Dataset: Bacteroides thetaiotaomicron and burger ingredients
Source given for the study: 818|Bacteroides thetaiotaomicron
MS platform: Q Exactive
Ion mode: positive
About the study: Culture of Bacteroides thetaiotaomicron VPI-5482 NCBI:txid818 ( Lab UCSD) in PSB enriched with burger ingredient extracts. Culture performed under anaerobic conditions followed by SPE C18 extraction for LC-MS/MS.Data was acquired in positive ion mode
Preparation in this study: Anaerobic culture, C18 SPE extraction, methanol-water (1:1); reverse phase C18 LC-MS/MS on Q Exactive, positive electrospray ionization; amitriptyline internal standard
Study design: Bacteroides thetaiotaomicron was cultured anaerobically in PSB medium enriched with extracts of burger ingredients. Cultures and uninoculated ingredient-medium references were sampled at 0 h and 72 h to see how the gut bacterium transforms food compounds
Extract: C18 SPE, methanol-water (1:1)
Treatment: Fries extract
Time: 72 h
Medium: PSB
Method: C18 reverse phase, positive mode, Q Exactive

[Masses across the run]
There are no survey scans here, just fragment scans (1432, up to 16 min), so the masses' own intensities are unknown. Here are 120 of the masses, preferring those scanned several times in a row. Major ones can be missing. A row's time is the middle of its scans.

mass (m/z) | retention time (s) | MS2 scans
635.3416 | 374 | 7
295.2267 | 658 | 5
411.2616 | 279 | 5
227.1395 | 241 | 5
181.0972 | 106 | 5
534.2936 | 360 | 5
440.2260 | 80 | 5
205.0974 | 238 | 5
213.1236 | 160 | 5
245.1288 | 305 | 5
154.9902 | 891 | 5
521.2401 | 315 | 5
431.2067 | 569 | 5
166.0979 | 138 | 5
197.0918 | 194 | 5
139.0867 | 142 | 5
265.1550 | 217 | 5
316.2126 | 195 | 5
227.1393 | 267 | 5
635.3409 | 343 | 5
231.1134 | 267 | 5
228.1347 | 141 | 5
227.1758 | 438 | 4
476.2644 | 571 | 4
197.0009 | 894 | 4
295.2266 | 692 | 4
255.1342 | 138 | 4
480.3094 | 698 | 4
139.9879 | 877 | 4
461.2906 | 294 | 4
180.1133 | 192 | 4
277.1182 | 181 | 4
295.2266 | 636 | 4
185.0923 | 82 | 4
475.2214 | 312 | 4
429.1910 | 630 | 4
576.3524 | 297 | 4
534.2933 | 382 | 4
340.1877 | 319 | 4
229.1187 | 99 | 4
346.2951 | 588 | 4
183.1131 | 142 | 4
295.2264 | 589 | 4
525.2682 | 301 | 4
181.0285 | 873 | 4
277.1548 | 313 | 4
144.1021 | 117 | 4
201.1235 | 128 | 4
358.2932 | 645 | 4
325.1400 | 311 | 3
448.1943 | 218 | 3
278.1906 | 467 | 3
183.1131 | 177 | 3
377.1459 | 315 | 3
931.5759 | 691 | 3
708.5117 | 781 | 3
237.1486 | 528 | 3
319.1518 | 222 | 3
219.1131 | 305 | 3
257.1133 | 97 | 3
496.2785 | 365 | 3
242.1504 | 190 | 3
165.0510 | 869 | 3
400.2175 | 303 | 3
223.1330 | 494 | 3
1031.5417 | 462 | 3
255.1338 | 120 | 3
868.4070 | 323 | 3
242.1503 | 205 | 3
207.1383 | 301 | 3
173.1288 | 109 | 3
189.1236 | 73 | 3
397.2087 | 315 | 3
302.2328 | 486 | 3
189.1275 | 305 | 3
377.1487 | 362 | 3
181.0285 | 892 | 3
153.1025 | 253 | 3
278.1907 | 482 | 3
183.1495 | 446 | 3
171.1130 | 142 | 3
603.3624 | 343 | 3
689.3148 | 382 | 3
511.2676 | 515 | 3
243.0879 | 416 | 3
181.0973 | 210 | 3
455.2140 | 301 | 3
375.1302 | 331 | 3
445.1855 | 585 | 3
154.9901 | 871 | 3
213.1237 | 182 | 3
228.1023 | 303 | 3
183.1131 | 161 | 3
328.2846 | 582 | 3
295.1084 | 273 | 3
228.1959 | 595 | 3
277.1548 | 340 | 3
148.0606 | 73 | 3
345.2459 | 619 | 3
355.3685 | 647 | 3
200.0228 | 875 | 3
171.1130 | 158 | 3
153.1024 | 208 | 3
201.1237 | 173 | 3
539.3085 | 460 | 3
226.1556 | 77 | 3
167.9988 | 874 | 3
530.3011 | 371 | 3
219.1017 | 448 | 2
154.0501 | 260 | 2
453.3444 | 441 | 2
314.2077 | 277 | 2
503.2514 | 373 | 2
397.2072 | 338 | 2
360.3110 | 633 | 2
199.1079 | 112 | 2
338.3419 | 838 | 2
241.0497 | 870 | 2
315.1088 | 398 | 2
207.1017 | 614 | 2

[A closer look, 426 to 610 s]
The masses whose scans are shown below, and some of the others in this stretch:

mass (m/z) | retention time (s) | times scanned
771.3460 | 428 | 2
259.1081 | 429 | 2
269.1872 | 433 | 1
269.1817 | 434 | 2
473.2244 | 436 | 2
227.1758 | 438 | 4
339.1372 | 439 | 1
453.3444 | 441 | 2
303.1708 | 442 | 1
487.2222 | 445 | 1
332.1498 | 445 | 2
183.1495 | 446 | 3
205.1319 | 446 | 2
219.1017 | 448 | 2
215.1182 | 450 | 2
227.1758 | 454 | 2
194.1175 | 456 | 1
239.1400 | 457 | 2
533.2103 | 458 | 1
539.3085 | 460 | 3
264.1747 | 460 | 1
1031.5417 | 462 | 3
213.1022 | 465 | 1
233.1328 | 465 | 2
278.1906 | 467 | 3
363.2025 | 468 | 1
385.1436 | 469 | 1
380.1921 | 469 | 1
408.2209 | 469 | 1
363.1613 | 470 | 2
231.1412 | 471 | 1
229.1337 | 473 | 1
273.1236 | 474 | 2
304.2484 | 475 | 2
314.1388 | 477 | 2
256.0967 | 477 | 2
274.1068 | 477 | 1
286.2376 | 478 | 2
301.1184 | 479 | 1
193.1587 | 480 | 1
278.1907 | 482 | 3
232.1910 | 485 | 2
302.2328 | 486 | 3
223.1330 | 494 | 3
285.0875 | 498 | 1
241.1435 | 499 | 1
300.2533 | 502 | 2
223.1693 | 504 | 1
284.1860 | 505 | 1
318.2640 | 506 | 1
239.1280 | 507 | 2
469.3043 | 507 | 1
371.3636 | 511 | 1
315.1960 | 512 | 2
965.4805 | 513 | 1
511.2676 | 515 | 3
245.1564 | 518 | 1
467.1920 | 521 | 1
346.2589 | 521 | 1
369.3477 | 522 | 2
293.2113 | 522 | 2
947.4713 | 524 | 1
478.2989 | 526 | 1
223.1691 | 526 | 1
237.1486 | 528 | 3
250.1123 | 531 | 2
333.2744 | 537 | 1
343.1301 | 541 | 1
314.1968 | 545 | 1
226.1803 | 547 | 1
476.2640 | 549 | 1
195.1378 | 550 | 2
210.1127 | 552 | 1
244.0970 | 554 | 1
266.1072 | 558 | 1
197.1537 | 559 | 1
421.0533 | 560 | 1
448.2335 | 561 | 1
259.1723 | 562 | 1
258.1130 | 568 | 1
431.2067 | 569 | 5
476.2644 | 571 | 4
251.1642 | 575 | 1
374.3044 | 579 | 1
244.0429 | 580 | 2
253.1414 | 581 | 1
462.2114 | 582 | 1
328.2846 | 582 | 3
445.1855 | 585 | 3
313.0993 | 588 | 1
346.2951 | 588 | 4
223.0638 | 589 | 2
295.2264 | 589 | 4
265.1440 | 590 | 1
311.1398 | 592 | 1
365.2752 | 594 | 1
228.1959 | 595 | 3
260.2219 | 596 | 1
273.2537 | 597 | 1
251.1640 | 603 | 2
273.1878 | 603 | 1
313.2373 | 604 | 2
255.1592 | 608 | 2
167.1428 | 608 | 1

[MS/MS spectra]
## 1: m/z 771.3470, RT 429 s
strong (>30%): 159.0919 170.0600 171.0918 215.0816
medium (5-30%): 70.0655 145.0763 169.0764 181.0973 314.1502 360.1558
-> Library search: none. Formula: undetermined. Fragments with one fitting formula: 171.0918 C11H11N2+, 159.0919 C10H11N2+, 145.0763 C9H9N2+, 70.0655 C4H8N+. Possible markers: 159.0919 (tryptophan immonium), 70.0655 (proline immonium).

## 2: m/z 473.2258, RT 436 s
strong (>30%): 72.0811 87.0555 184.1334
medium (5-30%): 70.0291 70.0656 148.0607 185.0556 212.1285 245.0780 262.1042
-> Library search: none. Ranked ion formulas (unconfirmed): C23H34N2NaO7+, score 0.16. Fragments with one fitting formula: 148.0607 C5H10NO4+, 87.0555 C3H7N2O+, 72.0811 C4H10N+, 70.0656 C4H8N+, 70.0291 C3H4NO+.

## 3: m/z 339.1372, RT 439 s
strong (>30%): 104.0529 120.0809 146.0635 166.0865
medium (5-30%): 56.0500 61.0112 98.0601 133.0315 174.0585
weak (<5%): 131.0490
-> [M+H]+ of C16H22N2O4S; probably N-acetyl-methionyl-phenylalanine, CSCCC(NC(C)=O)C(=O)NC(Cc1ccccc1)C(=O)O or a near isomer. Likely class: Carboxylic acids and derivatives.

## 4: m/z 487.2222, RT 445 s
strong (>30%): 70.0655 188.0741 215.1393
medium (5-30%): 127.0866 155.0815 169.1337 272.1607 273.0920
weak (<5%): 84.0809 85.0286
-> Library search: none. Formula: undetermined. Fragments with one fitting formula: 169.1337 C9H17N2O+, 155.0815 C7H11N2O2+, 127.0866 C6H11N2O+, 70.0655 C4H8N+. Possible markers: 70.0655 (proline immonium).

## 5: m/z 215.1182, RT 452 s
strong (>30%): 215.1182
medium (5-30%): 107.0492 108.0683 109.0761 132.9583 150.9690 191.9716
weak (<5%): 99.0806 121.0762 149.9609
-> C13H15N2O+; most likely C13H14N2O as [M+H]+. No structure assigned.

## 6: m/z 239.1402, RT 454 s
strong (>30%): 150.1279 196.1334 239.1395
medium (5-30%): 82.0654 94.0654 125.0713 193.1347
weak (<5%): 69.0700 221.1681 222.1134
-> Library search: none. Ranked ion formulas (unconfirmed): C12H19N2O3+, score 0.70. If right, neutral C12H18N2O3, [M+H]+. Precursor loses HNCO to 196.1334. Fragments with one fitting formula: 150.1279 C10H16N+, 125.0713 C6H9N2O+, 94.0654 C6H8N+, 82.0654 C5H8N+.

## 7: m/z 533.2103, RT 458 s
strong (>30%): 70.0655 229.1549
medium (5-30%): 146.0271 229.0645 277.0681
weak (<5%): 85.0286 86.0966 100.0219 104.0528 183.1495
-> Best ion formula, uncertain: C22H37N4O7S2+.

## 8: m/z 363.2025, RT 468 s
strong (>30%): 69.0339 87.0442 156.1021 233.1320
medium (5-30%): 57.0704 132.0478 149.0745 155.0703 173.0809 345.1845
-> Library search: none. Formula: undetermined. Fragments with one fitting formula: 156.1021 C8H14NO2+, 155.0703 C8H11O3+, 87.0442 C4H7O2+, 69.0339 C4H5O+, 57.0704 C4H9+.

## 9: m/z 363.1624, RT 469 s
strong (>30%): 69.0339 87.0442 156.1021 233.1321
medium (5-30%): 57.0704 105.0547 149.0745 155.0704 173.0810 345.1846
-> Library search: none. Formula: undetermined. Fragments with one fitting formula: 156.1021 C8H14NO2+, 155.0704 C8H11O3+, 87.0442 C4H7O2+, 69.0339 C4H5O+, 57.0704 C4H9+.

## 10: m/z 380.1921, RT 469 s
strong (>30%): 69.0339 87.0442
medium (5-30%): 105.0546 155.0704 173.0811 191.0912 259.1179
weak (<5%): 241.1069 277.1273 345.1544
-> Likely CC(O)CC(=O)OC(C)CC(=O)OC(C)CC(=O)OC(C)CC(=O)O (C16H26O9, [M+NH4]+). Likely class: Carboxylic acids and derivatives.
Ranked candidates for C16H26O9 [M+NH4]+: CC(O)CC(=O)OC(C)CC(=O)OC(C)CC(=O)OC(C)CC(=O)O: 0.78; something else: 0.22

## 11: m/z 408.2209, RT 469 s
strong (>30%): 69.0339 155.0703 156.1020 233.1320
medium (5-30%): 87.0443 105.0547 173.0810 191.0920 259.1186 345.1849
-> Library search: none. Formula: undetermined. Fragments with one fitting formula: 156.1020 C8H14NO2+, 155.0703 C8H11O3+, 105.0547 C4H9O3+, 87.0443 C4H7O2+, 69.0339 C4H5O+.

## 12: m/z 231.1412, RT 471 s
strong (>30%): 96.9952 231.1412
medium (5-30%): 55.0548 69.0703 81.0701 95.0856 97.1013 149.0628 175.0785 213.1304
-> Best ion formula, uncertain: C12H23O2S+. This spectrum alone may not be enough to confirm it.

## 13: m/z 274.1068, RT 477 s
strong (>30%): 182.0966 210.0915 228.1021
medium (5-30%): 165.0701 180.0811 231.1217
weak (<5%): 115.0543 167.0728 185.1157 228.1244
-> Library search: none. Ranked ion formulas (unconfirmed): C15H16NO4+, score 0.81. If right, neutral C15H15NO4, [M+H]+. Precursor loses CH2O2 to 228.1021, CH2O2 + H2O to 210.0915.

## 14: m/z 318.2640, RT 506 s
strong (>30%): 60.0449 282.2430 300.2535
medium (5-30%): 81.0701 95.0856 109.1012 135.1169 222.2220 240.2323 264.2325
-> A weak lead: Cer 17:0;O3, C17H35NO4, [M+H]+.

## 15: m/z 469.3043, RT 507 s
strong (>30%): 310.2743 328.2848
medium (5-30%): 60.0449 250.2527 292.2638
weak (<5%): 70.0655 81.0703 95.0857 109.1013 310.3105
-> A weak lead: PE-Cer 19:0;O3, C21H45N2O7P, [M+H]+.

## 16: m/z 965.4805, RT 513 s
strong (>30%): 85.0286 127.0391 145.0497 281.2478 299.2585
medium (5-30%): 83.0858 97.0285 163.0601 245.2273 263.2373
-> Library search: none. Formula: undetermined. Fragments with one fitting formula: 127.0391 C6H7O3+, 97.0285 C5H5O2+, 85.0286 C4H5O2+, 83.0858 C6H11+.

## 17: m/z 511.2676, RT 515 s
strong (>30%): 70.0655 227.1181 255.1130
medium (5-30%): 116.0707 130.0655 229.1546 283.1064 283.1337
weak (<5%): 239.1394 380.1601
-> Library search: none. Formula: undetermined. Fragments with one fitting formula: 130.0655 C9H8N+, 116.0707 C5H10NO2+, 70.0655 C4H8N+. Possible markers: 70.0655 (proline immonium).

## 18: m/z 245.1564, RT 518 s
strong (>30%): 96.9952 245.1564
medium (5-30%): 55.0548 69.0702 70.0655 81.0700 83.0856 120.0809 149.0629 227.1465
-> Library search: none. Formula: undetermined. Fragments with one fitting formula: 83.0856 C6H11+, 81.0700 C6H9+, 69.0702 C5H9+, 55.0548 C4H7+.

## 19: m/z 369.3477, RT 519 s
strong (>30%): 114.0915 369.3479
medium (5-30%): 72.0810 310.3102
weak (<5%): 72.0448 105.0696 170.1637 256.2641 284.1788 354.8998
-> C22H45N2O2+; most likely C22H44N2O2 as [M+H]+. No structure assigned.

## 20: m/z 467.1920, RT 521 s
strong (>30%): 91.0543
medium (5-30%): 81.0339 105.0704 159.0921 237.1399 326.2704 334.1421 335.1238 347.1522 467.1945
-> C24H27N4O6+; most likely C24H26N4O6 as [M+H]+. No structure assigned. Likely class: Pteridines and derivatives.

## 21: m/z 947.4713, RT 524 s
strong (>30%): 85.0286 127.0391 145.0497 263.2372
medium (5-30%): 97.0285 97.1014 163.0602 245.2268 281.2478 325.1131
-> Best ion formula, uncertain: C42H75O23+.

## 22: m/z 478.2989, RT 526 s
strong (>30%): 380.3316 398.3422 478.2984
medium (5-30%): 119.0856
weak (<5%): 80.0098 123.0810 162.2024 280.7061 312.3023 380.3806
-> C27H44NO4S+; most likely C27H43NO4S as [M+H]+. No structure assigned. Likely class: Steroids and steroid derivatives.

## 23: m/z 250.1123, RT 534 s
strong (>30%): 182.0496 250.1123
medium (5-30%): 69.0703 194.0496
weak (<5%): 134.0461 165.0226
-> [M+H]+ of C11H15N5S; best candidate, uncertain: N-(3-methylbut-2-enyl)-2-methylsulfanyl-7H-purin-6-amine, CSc1nc(NCC=C(C)C)c2[nH]cnc2n1.
Ranked candidates for C11H15N5S [M+H]+: N-(3-methylbut-2-enyl)-2-methylsulfanyl-7H-purin-6-amine, CSc1nc(NCC=C(C)C)c2[nH]cnc2n1: 0.62; something else: 0.38

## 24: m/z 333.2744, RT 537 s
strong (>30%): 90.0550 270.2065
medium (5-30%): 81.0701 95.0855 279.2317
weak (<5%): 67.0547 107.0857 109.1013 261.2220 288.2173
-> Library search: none. Ranked ion formulas (unconfirmed): C17H37N2O4+, score 0.31. Fragments with one fitting formula: 95.0855 C7H11+, 90.0550 C3H8NO2+, 81.0701 C6H9+.

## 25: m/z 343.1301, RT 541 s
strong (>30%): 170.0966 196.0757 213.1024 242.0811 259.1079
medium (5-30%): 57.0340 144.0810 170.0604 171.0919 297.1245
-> Best ion formula, uncertain: C18H19N2O5+.

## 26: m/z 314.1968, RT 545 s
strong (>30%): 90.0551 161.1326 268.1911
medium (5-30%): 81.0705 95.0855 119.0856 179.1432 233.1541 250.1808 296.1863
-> A weak lead: FA 13:2;O2 amide of alanine, C16H27NO5, [M+H]+.

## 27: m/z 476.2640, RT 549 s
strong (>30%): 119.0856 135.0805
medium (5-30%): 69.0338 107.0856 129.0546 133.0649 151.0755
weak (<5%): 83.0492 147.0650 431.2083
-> Best ion formula, uncertain: C26H38NO7+.

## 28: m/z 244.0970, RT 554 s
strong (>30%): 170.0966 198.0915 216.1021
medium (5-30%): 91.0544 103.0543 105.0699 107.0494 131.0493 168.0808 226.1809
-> Likely 2-(2-formylpyrrol-1-yl)-3-phenylpropanoic acid, O=Cc1cccn1C(Cc1ccccc1)C(=O)O (C14H13NO3, [M+H]+).
Ranked candidates for C14H13NO3 [M+H]+: 2-(2-formylpyrrol-1-yl)-3-phenylpropanoic acid, O=Cc1cccn1C(Cc1ccccc1)C(=O)O: 0.71; O=C(O)C1=CCC2C(Cc3ccccc3)C(=O)N12: 0.04; something else: 0.25

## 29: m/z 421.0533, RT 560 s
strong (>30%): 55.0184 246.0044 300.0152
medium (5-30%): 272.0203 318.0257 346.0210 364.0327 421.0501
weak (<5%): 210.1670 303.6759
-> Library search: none. Ranked ion formulas (unconfirmed): C18H17N2O6S2+, score 0.29. Precursor loses C2H5NO2 to 346.0210. Fragments with one fitting formula: 55.0184 C3H3O+.

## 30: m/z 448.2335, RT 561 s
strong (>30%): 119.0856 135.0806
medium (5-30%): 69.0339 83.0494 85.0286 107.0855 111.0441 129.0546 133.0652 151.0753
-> C24H34NO7+; most likely C24H30O7 as [M+NH4]+. No structure assigned.

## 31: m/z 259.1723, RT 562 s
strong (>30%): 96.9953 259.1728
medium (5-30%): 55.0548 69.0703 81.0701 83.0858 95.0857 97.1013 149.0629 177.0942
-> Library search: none. Formula: undetermined. Fragments with one fitting formula: 97.1013 C7H13+, 95.0857 C7H11+, 83.0858 C6H11+, 81.0701 C6H9+, 69.0703 C5H9+.

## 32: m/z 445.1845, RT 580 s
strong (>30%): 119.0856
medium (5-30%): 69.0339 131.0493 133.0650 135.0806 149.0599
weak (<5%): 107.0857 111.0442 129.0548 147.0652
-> C24H29O8+; most likely C24H28O8 as [M+H]+. No structure assigned.

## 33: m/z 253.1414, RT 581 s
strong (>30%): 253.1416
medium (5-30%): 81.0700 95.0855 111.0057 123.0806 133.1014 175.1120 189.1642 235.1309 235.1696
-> Best ion formula, uncertain: C12H22NaO4+.

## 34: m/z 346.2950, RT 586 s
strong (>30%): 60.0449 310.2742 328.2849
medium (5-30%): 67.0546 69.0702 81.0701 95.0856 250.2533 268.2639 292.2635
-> C19H40NO4+; most likely C19H39NO4 as [M+H]+. No structure assigned.

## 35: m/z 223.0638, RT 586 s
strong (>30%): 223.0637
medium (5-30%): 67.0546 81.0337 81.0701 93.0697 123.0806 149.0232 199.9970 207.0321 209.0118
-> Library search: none. Formula: undetermined. Fragments with one fitting formula: 93.0697 C7H9+, 81.0701 C6H9+, 81.0337 C5H5O+, 67.0546 C5H7+.

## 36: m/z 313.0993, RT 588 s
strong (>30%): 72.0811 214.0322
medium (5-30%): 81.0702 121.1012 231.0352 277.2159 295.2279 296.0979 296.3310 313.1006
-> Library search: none. Formula: undetermined. Fragments with one fitting formula: 121.1012 C9H13+, 81.0702 C6H9+, 72.0811 C4H10N+.

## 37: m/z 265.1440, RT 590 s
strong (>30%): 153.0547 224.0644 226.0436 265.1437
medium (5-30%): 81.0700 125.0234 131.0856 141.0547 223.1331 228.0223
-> Ion formula C15H21O4+; adduct and structure open.

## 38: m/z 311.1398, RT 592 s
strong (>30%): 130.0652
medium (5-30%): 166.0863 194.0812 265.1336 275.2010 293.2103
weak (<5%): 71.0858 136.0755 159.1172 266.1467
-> [M+H]+ of C18H18N2O3; best candidate, uncertain: O=C(O)C(Cc1ccc(O)cc1)NCc1c[nH]c2ccccc12.
Ranked candidates for C18H18N2O3 [M+H]+: O=C(O)C(Cc1ccc(O)cc1)NCc1c[nH]c2ccccc12: 0.51; something else: 0.49

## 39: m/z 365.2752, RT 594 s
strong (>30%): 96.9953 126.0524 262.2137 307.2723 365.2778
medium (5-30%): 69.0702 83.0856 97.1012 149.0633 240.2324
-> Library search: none. Formula: undetermined. Fragments with one fitting formula: 97.1012 C7H13+, 83.0856 C6H11+, 69.0702 C5H9+.

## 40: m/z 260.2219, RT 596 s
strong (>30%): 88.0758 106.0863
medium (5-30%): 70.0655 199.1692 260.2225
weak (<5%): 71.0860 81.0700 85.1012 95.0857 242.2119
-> Likely N,N-bis(2-hydroxyethyl)decanamide, CCCCCCCCCC(=O)N(CCO)CCO (C14H29NO3, [M+H]+). Likely class: Fatty Acyls.
Ranked candidates for C14H29NO3 [M+H]+: N,N-bis(2-hydroxyethyl)decanamide, CCCCCCCCCC(=O)N(CCO)CCO: 0.77; something else: 0.23

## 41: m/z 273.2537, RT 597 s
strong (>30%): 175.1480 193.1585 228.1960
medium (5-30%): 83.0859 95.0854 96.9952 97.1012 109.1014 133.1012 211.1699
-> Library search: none. Ranked ion formulas (unconfirmed): C15H33N2O2+, score 0.33. Precursor loses C2H7N to 228.1960. Fragments with one fitting formula: 109.1014 C8H13+, 97.1012 C7H13+, 95.0854 C7H11+, 83.0859 C6H11+.

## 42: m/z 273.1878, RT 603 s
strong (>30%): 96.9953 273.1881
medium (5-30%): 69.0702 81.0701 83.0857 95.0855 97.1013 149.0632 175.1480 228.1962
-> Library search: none. Formula: undetermined. Fragments with one fitting formula: 97.1013 C7H13+, 95.0855 C7H11+, 83.0857 C6H11+, 81.0701 C6H9+, 69.0702 C5H9+.

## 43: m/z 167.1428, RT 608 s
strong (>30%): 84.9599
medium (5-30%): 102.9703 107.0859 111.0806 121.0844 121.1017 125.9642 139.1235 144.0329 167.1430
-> C11H19O+; most likely C11H18O as [M+H]+. No structure assigned.

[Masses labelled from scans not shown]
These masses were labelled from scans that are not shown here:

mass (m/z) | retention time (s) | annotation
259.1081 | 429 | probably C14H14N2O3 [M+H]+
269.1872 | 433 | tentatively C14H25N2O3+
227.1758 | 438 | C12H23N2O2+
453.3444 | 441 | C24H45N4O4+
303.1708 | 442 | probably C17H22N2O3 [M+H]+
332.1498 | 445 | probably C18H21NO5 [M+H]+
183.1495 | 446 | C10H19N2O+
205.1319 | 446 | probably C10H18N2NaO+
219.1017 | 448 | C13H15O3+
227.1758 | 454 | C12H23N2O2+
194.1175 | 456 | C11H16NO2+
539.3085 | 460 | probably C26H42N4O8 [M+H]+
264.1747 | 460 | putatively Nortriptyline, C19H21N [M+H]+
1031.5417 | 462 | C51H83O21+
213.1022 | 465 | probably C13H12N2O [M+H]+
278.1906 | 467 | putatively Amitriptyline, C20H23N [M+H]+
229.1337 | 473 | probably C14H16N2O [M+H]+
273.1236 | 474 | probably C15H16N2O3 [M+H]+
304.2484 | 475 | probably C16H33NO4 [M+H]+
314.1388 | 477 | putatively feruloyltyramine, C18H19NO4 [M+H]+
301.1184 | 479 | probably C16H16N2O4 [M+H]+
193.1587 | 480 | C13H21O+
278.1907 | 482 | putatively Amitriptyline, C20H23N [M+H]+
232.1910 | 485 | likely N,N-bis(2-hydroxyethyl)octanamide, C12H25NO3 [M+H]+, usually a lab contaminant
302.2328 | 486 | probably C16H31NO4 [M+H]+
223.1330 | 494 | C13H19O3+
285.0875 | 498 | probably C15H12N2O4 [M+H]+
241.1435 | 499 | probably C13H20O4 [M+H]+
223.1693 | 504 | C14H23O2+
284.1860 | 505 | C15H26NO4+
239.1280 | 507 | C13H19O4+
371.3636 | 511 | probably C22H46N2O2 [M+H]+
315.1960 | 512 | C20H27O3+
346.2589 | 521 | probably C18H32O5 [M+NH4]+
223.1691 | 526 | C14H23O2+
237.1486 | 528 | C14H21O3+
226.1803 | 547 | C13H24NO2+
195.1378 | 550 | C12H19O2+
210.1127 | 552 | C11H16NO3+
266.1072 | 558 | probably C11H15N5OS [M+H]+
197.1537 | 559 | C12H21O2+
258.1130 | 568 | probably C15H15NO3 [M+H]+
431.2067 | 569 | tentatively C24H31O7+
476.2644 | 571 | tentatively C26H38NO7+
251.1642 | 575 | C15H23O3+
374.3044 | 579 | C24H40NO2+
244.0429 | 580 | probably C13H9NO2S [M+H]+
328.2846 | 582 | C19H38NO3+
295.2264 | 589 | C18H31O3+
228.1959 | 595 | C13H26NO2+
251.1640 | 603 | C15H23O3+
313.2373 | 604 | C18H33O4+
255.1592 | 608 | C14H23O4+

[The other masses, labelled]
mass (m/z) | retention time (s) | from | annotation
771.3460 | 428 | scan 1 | unknown
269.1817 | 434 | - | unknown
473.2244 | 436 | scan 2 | unknown
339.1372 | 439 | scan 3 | likely N-acetyl-methionyl-phenylalanine or an isomer, C16H22N2O4S [M+H]+
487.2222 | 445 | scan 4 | unknown
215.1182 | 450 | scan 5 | probably C13H14N2O [M+H]+
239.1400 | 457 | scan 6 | unknown
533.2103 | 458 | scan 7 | tentatively C22H37N4O7S2+
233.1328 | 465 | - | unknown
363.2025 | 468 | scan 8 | unknown
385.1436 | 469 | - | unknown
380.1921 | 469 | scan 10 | likely CC(O)CC(=O)OC(C)CC(=O)OC(C)CC(=O)OC(C)CC(=O)O, C16H26O9 [M+NH4]+
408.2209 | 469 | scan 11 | unknown
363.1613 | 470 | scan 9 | unknown
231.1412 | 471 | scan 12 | tentatively C12H23O2S+
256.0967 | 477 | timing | probably [M+H-NH3]+ of the molecule that gives 273.1236 (C15H16N2O3)
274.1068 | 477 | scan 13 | unknown
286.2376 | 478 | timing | probably [M+H-H2O]+ of the molecule that gives 304.2484 (C16H33NO4)
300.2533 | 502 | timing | probably [M+H-H2O]+ of the molecule that gives 318.2640 (tentatively Cer 17:0;O3)
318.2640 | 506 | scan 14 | tentatively Cer 17:0;O3, C17H35NO4 [M+H]+
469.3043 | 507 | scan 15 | tentatively PE-Cer 19:0;O3, C21H45N2O7P [M+H]+
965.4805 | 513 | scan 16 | unknown
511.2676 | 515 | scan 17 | unknown
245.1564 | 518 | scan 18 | unknown
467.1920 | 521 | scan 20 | probably C24H26N4O6 [M+H]+
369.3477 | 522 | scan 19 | probably C22H44N2O2 [M+H]+
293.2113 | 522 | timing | probably [M+H-2H2O]+ of the molecule that gives 346.2589 (C18H32O5)
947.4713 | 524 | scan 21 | tentatively C42H75O23+
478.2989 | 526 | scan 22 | probably C27H43NO4S [M+H]+
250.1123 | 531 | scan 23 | tentatively N-(3-methylbut-2-enyl)-2-methylsulfanyl-7H-purin-6-amine, C11H15N5S [M+H]+
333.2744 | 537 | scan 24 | unknown
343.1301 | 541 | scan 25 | tentatively C18H19N2O5+
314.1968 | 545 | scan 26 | tentatively FA 13:2;O2 amide of alanine, C16H27NO5 [M+H]+
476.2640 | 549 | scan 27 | tentatively C26H38NO7+
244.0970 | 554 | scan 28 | likely 2-(2-formylpyrrol-1-yl)-3-phenylpropanoic acid, C14H13NO3 [M+H]+
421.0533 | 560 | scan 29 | unknown
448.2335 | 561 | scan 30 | probably C24H30O7 [M+NH4]+
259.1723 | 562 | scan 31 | unknown
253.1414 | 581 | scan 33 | tentatively C12H22NaO4+
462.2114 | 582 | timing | probably [M+NH4]+ of the molecule that gives 445.1855 (C24H28O8)
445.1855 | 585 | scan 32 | probably C24H28O8 [M+H]+
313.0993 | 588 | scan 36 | unknown
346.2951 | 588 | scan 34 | probably C19H39NO4 [M+H]+
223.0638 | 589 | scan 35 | unknown
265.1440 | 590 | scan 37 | probably C15H21O4+
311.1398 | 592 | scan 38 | tentatively O=C(O)C(Cc1ccc(O)cc1)NCc1c[nH]c2ccccc12, C18H18N2O3 [M+H]+
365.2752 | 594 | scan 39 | unknown
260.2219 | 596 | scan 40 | likely N,N-bis(2-hydroxyethyl)decanamide, C14H29NO3 [M+H]+, usually a lab contaminant
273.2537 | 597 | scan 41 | unknown
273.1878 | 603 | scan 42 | unknown
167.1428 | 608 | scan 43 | probably C11H18O [M+H]+

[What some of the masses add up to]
- At 474 s, 2 masses probably come from one molecule, C15H16N2O3: 273.1236 [M+H]+ and 256.0967 [M+H-NH3]+.
- At 475 s, 2 masses probably come from one molecule, C16H33NO4: 304.2484 [M+H]+ and 286.2376 [M+H-H2O]+.
- At 506 s, 2 masses probably come from one molecule, tentatively Cer 17:0;O3 (C17H35NO4): 318.2640 [M+H]+ and 300.2533 [M+H-H2O]+.
- At 521 s, 2 masses probably come from one molecule, C18H32O5: 346.2589 [M+NH4]+ and 293.2113 [M+H-2H2O]+.
- At 585 s, 2 masses probably come from one molecule, C24H28O8: 445.1855 [M+H]+ and 462.2114 [M+NH4]+.